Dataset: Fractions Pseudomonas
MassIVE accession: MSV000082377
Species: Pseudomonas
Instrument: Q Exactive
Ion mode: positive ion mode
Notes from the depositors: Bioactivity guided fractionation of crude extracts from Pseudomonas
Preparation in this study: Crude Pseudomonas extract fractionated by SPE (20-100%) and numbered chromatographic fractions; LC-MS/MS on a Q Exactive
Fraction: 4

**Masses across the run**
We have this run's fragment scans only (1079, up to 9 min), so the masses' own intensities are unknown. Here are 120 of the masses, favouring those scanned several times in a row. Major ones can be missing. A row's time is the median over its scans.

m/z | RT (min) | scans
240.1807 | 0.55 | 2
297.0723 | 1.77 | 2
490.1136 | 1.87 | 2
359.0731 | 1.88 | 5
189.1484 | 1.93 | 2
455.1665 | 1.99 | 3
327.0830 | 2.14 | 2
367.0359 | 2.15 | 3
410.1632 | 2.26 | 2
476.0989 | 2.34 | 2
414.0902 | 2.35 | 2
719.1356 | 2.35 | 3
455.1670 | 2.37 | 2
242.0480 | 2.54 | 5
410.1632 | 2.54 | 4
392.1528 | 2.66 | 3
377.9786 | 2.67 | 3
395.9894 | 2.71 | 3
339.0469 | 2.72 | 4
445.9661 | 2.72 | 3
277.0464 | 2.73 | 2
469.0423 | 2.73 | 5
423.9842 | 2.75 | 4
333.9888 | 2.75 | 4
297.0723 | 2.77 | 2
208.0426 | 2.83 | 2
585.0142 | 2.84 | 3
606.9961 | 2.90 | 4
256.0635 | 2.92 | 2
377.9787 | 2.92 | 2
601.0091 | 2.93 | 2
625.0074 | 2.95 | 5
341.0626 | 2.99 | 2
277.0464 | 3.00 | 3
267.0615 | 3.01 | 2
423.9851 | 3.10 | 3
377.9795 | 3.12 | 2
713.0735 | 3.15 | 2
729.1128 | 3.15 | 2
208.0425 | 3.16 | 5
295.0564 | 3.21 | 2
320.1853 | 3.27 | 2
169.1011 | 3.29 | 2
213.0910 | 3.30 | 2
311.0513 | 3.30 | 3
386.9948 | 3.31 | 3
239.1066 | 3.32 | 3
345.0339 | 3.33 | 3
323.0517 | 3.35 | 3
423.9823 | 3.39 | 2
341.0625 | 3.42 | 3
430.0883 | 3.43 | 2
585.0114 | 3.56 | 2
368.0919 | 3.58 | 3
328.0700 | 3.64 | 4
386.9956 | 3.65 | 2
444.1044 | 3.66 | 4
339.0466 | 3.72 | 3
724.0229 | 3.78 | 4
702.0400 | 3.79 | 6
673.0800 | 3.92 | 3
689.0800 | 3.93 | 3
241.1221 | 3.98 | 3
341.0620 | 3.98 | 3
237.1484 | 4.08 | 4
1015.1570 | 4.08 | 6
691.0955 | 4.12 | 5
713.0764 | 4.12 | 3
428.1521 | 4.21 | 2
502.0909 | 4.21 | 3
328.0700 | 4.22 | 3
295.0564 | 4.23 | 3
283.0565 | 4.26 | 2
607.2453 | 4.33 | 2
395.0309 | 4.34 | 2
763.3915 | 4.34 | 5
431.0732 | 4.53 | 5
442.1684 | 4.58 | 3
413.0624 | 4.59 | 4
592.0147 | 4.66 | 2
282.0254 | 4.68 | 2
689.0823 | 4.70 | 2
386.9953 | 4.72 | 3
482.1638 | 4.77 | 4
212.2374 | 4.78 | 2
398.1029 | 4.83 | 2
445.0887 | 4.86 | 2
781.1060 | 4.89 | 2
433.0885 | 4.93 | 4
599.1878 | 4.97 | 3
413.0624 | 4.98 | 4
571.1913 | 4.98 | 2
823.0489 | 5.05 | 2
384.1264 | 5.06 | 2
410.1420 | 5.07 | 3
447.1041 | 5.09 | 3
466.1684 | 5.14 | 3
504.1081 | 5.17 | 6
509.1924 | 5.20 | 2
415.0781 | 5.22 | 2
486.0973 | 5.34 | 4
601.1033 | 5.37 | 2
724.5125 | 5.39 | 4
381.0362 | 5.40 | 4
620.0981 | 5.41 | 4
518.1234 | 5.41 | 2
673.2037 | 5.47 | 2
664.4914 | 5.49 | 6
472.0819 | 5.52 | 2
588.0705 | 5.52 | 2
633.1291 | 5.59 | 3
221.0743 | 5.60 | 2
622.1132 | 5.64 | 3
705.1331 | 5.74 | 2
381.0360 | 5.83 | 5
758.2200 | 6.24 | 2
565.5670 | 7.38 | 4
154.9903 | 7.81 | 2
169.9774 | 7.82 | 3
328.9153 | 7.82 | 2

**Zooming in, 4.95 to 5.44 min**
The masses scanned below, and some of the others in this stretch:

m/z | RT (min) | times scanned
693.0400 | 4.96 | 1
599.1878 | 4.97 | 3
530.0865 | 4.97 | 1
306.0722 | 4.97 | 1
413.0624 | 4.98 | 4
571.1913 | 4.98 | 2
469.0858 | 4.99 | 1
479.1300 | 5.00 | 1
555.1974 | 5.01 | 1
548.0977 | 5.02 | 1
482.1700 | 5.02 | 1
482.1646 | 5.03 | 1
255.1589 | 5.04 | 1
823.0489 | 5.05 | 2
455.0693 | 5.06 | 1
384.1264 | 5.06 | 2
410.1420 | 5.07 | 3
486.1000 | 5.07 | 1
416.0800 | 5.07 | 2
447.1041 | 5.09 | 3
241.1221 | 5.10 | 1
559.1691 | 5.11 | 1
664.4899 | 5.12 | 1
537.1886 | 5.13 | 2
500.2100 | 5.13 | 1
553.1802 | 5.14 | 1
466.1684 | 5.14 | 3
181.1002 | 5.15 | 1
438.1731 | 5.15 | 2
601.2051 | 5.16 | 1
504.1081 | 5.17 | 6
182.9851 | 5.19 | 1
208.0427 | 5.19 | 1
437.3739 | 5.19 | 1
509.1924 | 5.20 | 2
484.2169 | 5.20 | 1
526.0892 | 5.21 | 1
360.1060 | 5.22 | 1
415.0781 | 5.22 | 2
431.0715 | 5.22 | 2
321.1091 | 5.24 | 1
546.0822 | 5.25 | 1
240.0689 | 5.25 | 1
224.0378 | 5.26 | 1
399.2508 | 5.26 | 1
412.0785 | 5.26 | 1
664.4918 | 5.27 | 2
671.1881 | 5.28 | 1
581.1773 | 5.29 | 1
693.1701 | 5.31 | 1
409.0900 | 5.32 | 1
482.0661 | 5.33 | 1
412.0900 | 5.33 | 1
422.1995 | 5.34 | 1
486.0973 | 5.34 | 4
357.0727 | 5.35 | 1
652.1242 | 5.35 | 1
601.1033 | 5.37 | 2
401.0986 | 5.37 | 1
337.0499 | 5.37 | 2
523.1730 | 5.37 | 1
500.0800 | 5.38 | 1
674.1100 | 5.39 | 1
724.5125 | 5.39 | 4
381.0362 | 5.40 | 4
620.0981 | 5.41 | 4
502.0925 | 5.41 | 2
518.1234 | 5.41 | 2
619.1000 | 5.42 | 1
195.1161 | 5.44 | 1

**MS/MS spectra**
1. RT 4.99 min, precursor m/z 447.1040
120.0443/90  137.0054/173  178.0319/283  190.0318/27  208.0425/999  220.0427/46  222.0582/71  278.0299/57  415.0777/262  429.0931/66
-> Likely formula C21H22N2O5S2 ([M+H]+, ion C21H23N2O5S2+).
Fragment ions: 120.0443 C7H6NO+; 137.0054 C7H5OS+; 178.0319 C9H8NOS+; 208.0425 C10H10NO2S+; 220.0427 C11H10NO2S+; 222.0582 C11H12NO2S+; 278.0299 C13H12NO2S2+ (C8H11NO3 lost); 415.0777 C20H19N2O4S2+ (CH4O lost); 429.0931 C21H21N2O4S2+ (H2O lost)

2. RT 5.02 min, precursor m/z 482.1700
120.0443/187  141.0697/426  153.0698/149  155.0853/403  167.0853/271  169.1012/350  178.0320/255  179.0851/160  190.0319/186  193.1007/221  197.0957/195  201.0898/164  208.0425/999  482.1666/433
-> Low-mass fragments fit 169.1012 C13H13+, 155.0853 C12H11+, 141.0697 C11H9+. Candidate ion formulas, none certain: C19H32NO11S+, score 0.11.

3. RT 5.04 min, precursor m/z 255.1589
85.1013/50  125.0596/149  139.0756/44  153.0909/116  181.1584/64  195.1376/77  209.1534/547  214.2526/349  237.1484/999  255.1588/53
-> Likely formula C14H22O4 ([M+H]+, ion C14H23O4+).
Fragment ions: 85.1013 C6H13+ (C8H10O4 lost); 125.0596 C7H9O2+ (C7H14O2 lost); 139.0756 C8H11O2+ (C6H12O2 lost); 153.0909 C9H13O2+ (C5H10O2 lost); 181.1584 C12H21O+ (C2H2O3 lost); 195.1376 C12H19O2+ (C2H4O2 lost); 209.1534 C13H21O2+ (CH2O2 lost); 237.1484 C14H21O3+ (H2O lost); 255.1588 precursor

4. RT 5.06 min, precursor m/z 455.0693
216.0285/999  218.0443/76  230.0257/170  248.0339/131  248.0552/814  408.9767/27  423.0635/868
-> Likely formula C20H20N2O5S2 ([M+Na]+, ion C20H20N2NaO5S2+). Another ion of the same compound would help confirm this.
Fragment ions: 216.0285 C11H6NO4+; 218.0443 C11H8NO4+

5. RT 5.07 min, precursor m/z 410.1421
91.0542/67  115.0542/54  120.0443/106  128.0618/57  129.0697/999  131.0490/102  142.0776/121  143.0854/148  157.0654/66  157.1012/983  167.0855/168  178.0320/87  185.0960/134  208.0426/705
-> Composition C23H24NO4S+; not identified further.
Fragment ions: 91.0542 C7H7+; 115.0542 C9H7+; 120.0443 C7H6NO+; 129.0697 C10H9+; 131.0490 C9H7O+; 142.0776 C11H10+•; 143.0854 C11H11+; 157.0654 C11H9O+; 157.1012 C12H13+; 167.0855 C13H11+; 178.0320 C9H8NOS+; 185.0960 C13H13O+; 208.0426 C10H10NO2S+

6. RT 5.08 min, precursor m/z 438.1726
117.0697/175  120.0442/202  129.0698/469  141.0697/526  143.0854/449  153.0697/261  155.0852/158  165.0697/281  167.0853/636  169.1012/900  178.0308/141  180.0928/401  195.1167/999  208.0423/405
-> Composition C25H28NO4S+; not identified further.
Fragment ions: 117.0697 C9H9+; 120.0442 C7H6NO+; 129.0698 C10H9+; 141.0697 C11H9+; 143.0854 C11H11+; 153.0697 C12H9+; 155.0852 C12H11+; 165.0697 C13H9+; 167.0853 C13H11+; 169.1012 C13H13+; 180.0928 C14H12+•; 195.1167 C15H15+; 208.0423 C10H10NO2S+

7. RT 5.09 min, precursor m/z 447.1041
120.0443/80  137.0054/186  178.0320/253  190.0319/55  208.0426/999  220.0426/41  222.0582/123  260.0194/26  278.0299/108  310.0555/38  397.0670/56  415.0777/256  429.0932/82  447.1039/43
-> Likely formula C21H22N2O5S2 ([M+H]+, ion C21H23N2O5S2+).
Fragment ions: 120.0443 C7H6NO+; 137.0054 C7H5OS+; 178.0320 C9H8NOS+; 190.0319 C10H8NOS+; 208.0426 C10H10NO2S+; 220.0426 C11H10NO2S+; 222.0582 C11H12NO2S+; 278.0299 C13H12NO2S2+ (C8H11NO3 lost); 397.0670 C20H17N2O3S2+; 415.0777 C20H19N2O4S2+ (CH4O lost); 429.0932 C21H21N2O4S2+ (H2O lost); 447.1039 precursor

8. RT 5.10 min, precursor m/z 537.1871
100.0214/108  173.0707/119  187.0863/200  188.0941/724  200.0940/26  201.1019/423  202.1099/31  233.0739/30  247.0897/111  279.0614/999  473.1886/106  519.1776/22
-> Candidate ion formulas, none certain: C29H33N2O4S2+, score 0.14; C23H34N2NaO9S+, score 0.10.

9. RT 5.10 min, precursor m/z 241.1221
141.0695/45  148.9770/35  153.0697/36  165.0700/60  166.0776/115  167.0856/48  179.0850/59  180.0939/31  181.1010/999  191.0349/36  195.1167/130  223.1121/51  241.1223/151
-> Composition C16H17O2+; not identified further.
Fragment ions: 141.0695 C11H9+ (C5H8O2 lost); 165.0700 C13H9+ (C3H8O2 lost); 166.0776 C13H10+•; 167.0856 C13H11+ (C3H6O2 lost); 179.0850 C14H11+ (C2H6O2 lost); 181.1010 C14H13+ (C2H4O2 lost); 195.1167 C15H15+ (CH2O2 lost); 223.1121 C16H15O+ (H2O lost); 241.1223 precursor

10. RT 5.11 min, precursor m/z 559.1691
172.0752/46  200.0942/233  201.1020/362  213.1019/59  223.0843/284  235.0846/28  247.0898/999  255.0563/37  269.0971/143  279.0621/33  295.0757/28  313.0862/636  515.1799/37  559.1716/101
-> Candidate ion formulas, none certain: C28H28N2NaO9+, score 0.13.

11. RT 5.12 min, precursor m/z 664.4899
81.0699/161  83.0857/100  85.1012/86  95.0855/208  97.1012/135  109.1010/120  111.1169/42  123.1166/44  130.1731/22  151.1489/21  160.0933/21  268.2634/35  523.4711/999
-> Fragments are those of a phosphatidylethanolamine. Mass fits PE 30:0, C35H70NO8P, as [M+H]+.
Fragment ions: 81.0699 C6H9+; 83.0857 C6H11+; 85.1012 C6H13+; 95.0855 C7H11+; 97.1012 C7H13+; 109.1010 C8H13+; 111.1169 C8H15+; 123.1166 C9H15+; 523.4711 C33H63O4+ (C2H8NO4P lost)

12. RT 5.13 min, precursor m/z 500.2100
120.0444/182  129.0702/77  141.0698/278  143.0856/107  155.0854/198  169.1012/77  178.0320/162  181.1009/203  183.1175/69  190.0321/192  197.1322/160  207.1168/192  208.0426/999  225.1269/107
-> Ion formula probably C27H34NO6S+. Another ion of the same compound would help confirm this.
Fragment ions: 120.0444 C7H6NO+; 129.0702 C10H9+; 141.0698 C11H9+; 143.0856 C11H11+; 155.0854 C12H11+; 169.1012 C13H13+; 178.0320 C9H8NOS+; 181.1009 C14H13+; 183.1175 C14H15+; 190.0321 C10H8NOS+; 197.1322 C15H17+; 207.1168 C16H15+; 208.0426 C10H10NO2S+; 225.1269 C16H17O+

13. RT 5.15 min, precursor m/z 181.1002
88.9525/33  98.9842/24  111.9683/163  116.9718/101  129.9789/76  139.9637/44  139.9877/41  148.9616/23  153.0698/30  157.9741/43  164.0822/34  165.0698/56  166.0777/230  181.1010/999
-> Ion formula probably C14H13+.

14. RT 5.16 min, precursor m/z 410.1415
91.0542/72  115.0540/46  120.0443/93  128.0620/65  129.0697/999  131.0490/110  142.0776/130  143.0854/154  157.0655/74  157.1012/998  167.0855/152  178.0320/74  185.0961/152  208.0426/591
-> Composition C23H24NO4S+; not identified further.
Fragment ions: 91.0542 C7H7+; 115.0540 C9H7+; 120.0443 C7H6NO+; 129.0697 C10H9+; 131.0490 C9H7O+; 142.0776 C11H10+•; 143.0854 C11H11+; 157.0655 C11H9O+; 157.1012 C12H13+; 167.0855 C13H11+; 178.0320 C9H8NOS+; 185.0961 C13H13O+; 208.0426 C10H10NO2S+

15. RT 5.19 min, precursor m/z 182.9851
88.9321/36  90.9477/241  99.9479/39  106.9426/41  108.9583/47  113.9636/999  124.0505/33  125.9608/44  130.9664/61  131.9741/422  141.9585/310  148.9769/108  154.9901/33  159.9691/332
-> Probably not a sample metabolite as such: iron adduct ion, FeC5H7N2O2+.

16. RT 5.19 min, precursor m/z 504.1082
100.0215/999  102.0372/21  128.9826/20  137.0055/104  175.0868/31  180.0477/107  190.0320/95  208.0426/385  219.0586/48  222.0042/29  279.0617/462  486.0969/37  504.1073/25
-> Likely formula C23H25N3O4S3 ([M+H]+, ion C23H26N3O4S3+).
Fragment ions: 100.0215 C4H6NS+; 137.0055 C7H5OS+; 180.0477 C9H10NOS+; 190.0320 C10H8NOS+; 208.0426 C10H10NO2S+; 219.0586 C11H11N2OS+; 279.0617 C13H15N2OS2+; 504.1073 precursor

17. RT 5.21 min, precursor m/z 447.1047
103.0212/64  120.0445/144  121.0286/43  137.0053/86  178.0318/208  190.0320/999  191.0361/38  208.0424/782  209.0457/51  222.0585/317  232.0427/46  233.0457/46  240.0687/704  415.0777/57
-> Likely formula C21H22N2O5S2 ([M+H]+, ion C21H23N2O5S2+). This scan alone may not settle the call.
Fragment ions: 103.0212 C4H7OS+; 120.0445 C7H6NO+; 121.0286 C7H5O2+; 137.0053 C7H5OS+; 178.0318 C9H8NOS+; 190.0320 C10H8NOS+; 208.0424 C10H10NO2S+; 222.0585 C11H12NO2S+; 232.0427 C12H10NO2S+; 233.0457 C13H13S2+; 240.0687 C11H14NO3S+; 415.0777 C20H19N2O4S2+ (CH4O lost)

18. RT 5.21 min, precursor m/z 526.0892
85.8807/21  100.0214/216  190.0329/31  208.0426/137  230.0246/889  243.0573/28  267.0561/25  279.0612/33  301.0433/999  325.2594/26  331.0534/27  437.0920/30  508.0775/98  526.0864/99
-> Elutes with scan 16, and the two masses fit one molecule, C23H25N3O4S3, as [M+H]+ there and [M+Na]+ here. So this ion is probably C23H25N3NaO4S3+.
Fragment ions: 100.0214 C4H6NS+; 208.0426 C10H10NO2S+; 301.0433 C13H14N2NaOS2+; 508.0775 C23H23N3NaO3S3+ (H2O lost); 526.0864 precursor

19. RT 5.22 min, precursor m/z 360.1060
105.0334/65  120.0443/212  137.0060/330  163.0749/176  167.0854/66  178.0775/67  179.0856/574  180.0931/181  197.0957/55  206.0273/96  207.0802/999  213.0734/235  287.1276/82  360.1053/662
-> Ion formula probably C22H18NO2S+.
Fragment ions: 105.0334 C7H5O+; 120.0443 C7H6NO+; 137.0060 C7H5OS+; 163.0749 C10H11O2+ (C12H7NS lost); 167.0854 C13H11+ (C9H7NO2S lost); 179.0856 C14H11+ (C8H7NO2S lost); 180.0931 C14H12+•; 197.0957 C14H13O+ (C8H5NOS lost); 206.0273 C10H8NO2S+ (C12H10 lost); 207.0802 C15H11O+ (C7H7NOS lost); 213.0734 C14H13S+ (C8H5NO2 lost); 360.1053 precursor

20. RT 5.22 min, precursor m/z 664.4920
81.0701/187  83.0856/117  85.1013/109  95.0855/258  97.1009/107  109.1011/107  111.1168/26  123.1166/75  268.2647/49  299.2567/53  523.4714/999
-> [M+H]+ of PE 30:0, C35H70NO8P (rule-based lipid annotation). Only the total of carbons and double bonds is known.
Fragment ions: 81.0701 C6H9+; 83.0856 C6H11+; 85.1013 C6H13+; 95.0855 C7H11+; 97.1009 C7H13+; 109.1011 C8H13+; 123.1166 C9H15+; 268.2647 C17H34NO+; 299.2567 C18H35O3+; 523.4714 C33H63O4+ (C2H8NO4P lost)

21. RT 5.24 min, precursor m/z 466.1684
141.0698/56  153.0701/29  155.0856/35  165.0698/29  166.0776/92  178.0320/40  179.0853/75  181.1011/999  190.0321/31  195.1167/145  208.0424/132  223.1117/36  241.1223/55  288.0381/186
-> Ion formula probably C26H28NO5S+. This scan alone may not settle the call.
Fragment ions: 141.0698 C11H9+; 179.0853 C14H11+; 181.1011 C14H13+; 195.1167 C15H15+; 208.0424 C10H10NO2S+; 241.1223 C16H17O2+

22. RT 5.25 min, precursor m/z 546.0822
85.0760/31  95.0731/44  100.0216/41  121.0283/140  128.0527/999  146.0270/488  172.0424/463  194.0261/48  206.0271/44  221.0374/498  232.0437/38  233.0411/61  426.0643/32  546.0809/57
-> Candidate ion formulas, none certain: C26H21NNaO9S+, score 0.38.

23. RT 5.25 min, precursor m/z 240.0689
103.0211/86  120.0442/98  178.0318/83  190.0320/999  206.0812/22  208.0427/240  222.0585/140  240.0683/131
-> Composition C11H14NO3S+; not identified further.
Fragment ions: 103.0211 C4H7OS+ (C7H7NO2 lost); 120.0442 C7H6NO+ (C4H8O2S lost); 178.0318 C9H8NOS+ (C2H6O2 lost); 190.0320 C10H8NOS+; 208.0427 C10H10NO2S+ (CH4O lost); 222.0585 C11H12NO2S+ (H2O lost); 240.0683 precursor

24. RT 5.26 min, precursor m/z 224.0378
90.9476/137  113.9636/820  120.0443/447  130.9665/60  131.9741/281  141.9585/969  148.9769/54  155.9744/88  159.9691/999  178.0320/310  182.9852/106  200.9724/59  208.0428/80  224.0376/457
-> Composition C10H10NO3S+; not identified further.
Fragment ions: 113.9636 C3NO2S+ (C7H10O lost); 120.0443 C7H6NO+ (C3H4O2S lost); 131.9741 C3H2NO3S+ (C7H8 lost); 141.9585 C4NO3S+ (C6H10 lost); 178.0320 C9H8NOS+ (CH2O2 lost); 224.0376 precursor

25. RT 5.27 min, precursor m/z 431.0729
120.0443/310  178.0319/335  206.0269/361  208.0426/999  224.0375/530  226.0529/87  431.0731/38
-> Candidate ion formulas, none certain: C20H19N2O5S2+, score 0.44.

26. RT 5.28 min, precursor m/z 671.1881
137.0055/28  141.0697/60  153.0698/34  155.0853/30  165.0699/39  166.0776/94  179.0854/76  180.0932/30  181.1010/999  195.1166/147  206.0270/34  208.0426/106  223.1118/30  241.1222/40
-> Low-mass fragments fit 141.0697 C11H9+. Candidate ion formulas, none certain: C23H35N4O19+, score 0.11.

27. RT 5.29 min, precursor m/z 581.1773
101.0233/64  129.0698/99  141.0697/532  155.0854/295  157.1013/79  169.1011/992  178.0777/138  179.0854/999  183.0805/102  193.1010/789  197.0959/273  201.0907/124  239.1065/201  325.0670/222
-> Low-mass fragments fit 169.1011 C13H13+, 157.1013 C12H13+, 155.0854 C12H11+, 141.0697 C11H9+, 129.0698 C10H9+, 101.0233 C4H5O3+. Candidate ion formulas, none certain: C27H34O12P+, score 0.24; C32H30NaO9+, score 0.11.

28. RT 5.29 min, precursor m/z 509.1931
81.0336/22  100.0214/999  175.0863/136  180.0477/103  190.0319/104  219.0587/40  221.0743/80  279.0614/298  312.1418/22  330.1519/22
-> Candidate ion formulas, none certain: C24H33N2O8S+, score 0.12.

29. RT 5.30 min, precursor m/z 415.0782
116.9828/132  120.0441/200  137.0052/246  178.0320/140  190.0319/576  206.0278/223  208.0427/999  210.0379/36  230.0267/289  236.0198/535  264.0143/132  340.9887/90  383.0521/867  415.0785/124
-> Composition C20H19N2O4S2+; not identified further.
Fragment ions: 116.9828 C4H5S2+; 120.0441 C7H6NO+; 137.0052 C7H5OS+; 178.0320 C9H8NOS+; 190.0319 C10H8NOS+; 206.0278 C10H8NO2S+; 208.0427 C10H10NO2S+; 230.0267 C12H8NO2S+ (C8H11NO2S lost); 236.0198 C11H10NOS2+ (C9H9NO3 lost); 264.0143 C12H10NO2S2+ (C8H9NO2 lost); 383.0521 C19H15N2O3S2+ (CH4O lost); 415.0785 precursor

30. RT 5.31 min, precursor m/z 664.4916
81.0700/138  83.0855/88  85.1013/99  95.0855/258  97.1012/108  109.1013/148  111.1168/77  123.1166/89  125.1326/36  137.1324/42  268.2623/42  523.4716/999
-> Fragments are those of a phosphatidylethanolamine. Mass fits PE 30:0, C35H70NO8P, as [M+H]+.
Fragment ions: 81.0700 C6H9+; 83.0855 C6H11+; 85.1013 C6H13+; 95.0855 C7H11+; 97.1012 C7H13+; 109.1013 C8H13+; 111.1168 C8H15+; 123.1166 C9H15+; 137.1324 C10H17+; 268.2623 C17H34NO+; 523.4716 C33H63O4+ (C2H8NO4P lost)

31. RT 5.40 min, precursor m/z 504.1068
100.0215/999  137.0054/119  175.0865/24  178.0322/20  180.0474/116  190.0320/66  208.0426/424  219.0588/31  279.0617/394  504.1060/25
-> Likely formula C23H25N3O4S3 ([M+H]+, ion C23H26N3O4S3+).
Fragment ions: 100.0215 C4H6NS+; 137.0054 C7H5OS+; 180.0474 C9H10NOS+; 190.0320 C10H8NOS+; 208.0426 C10H10NO2S+; 279.0617 C13H15N2OS2+; 504.1060 precursor

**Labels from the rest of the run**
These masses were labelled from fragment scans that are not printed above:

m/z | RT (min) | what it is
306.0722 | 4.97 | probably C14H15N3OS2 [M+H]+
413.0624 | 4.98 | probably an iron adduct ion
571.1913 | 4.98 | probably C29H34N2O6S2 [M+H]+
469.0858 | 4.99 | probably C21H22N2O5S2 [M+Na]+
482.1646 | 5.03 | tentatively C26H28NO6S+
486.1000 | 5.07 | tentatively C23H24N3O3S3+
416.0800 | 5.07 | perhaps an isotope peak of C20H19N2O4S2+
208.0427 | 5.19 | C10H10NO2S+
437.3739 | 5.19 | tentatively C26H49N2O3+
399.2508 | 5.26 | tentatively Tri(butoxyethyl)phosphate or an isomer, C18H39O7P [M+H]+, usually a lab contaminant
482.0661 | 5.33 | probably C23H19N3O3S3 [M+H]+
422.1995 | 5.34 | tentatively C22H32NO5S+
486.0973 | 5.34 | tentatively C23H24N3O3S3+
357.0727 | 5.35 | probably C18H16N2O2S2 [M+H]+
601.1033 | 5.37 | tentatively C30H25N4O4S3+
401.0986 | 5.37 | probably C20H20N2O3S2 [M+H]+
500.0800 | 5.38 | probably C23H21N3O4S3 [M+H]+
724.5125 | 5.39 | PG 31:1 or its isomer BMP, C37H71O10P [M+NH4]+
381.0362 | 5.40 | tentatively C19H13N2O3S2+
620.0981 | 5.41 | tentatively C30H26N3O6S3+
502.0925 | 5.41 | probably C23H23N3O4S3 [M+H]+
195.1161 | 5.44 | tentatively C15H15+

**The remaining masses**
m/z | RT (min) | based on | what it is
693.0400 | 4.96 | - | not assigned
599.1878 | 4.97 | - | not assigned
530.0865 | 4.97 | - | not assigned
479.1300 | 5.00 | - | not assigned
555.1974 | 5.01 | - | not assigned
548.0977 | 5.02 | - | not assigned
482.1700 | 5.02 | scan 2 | not assigned
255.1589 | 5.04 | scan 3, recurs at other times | probably C14H22O4 [M+H]+ (perhaps background, or a peak's tail)
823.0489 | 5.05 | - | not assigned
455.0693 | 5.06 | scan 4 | probably C20H20N2O5S2 [M+Na]+
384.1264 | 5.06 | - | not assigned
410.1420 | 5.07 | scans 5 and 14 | C23H24NO4S+
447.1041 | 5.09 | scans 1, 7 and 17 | probably C21H22N2O5S2 [M+H]+
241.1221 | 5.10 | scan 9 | C16H17O2+
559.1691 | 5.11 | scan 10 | not assigned
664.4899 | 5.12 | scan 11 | PE 30:0, C35H70NO8P [M+H]+
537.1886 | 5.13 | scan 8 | not assigned
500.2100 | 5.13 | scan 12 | tentatively C27H34NO6S+
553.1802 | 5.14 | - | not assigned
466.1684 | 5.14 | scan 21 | tentatively C26H28NO5S+
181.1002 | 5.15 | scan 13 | tentatively C14H13+
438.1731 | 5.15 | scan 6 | C25H28NO4S+
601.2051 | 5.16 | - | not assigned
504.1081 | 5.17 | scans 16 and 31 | probably C23H25N3O4S3 [M+H]+
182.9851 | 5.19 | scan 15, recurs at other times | probably an iron adduct ion (perhaps background, or a peak's tail)
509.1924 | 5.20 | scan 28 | not assigned
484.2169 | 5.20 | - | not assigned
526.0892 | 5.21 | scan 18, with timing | probably [M+Na]+ of the molecule that gives 504.1081 (C23H25N3O4S3)
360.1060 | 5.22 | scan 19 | tentatively C22H18NO2S+
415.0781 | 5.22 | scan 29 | C20H19N2O4S2+
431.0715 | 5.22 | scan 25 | not assigned
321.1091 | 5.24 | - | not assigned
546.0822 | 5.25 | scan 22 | not assigned
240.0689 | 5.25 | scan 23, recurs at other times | C11H14NO3S+ (perhaps background, or a peak's tail)
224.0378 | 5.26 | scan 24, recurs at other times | C10H10NO3S+ (perhaps background, or a peak's tail)
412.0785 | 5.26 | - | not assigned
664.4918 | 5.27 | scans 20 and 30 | PE 30:0, C35H70NO8P [M+H]+
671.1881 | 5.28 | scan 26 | not assigned
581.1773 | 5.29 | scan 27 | not assigned
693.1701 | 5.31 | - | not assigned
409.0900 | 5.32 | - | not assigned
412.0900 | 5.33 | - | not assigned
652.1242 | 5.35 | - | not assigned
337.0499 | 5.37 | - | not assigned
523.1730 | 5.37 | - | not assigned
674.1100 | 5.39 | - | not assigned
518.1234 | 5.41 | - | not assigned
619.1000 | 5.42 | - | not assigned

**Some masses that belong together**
- At 5.17 min, 2 masses probably come from one molecule, C23H25N3O4S3: 504.1081 [M+H]+ and 526.0892 [M+Na]+.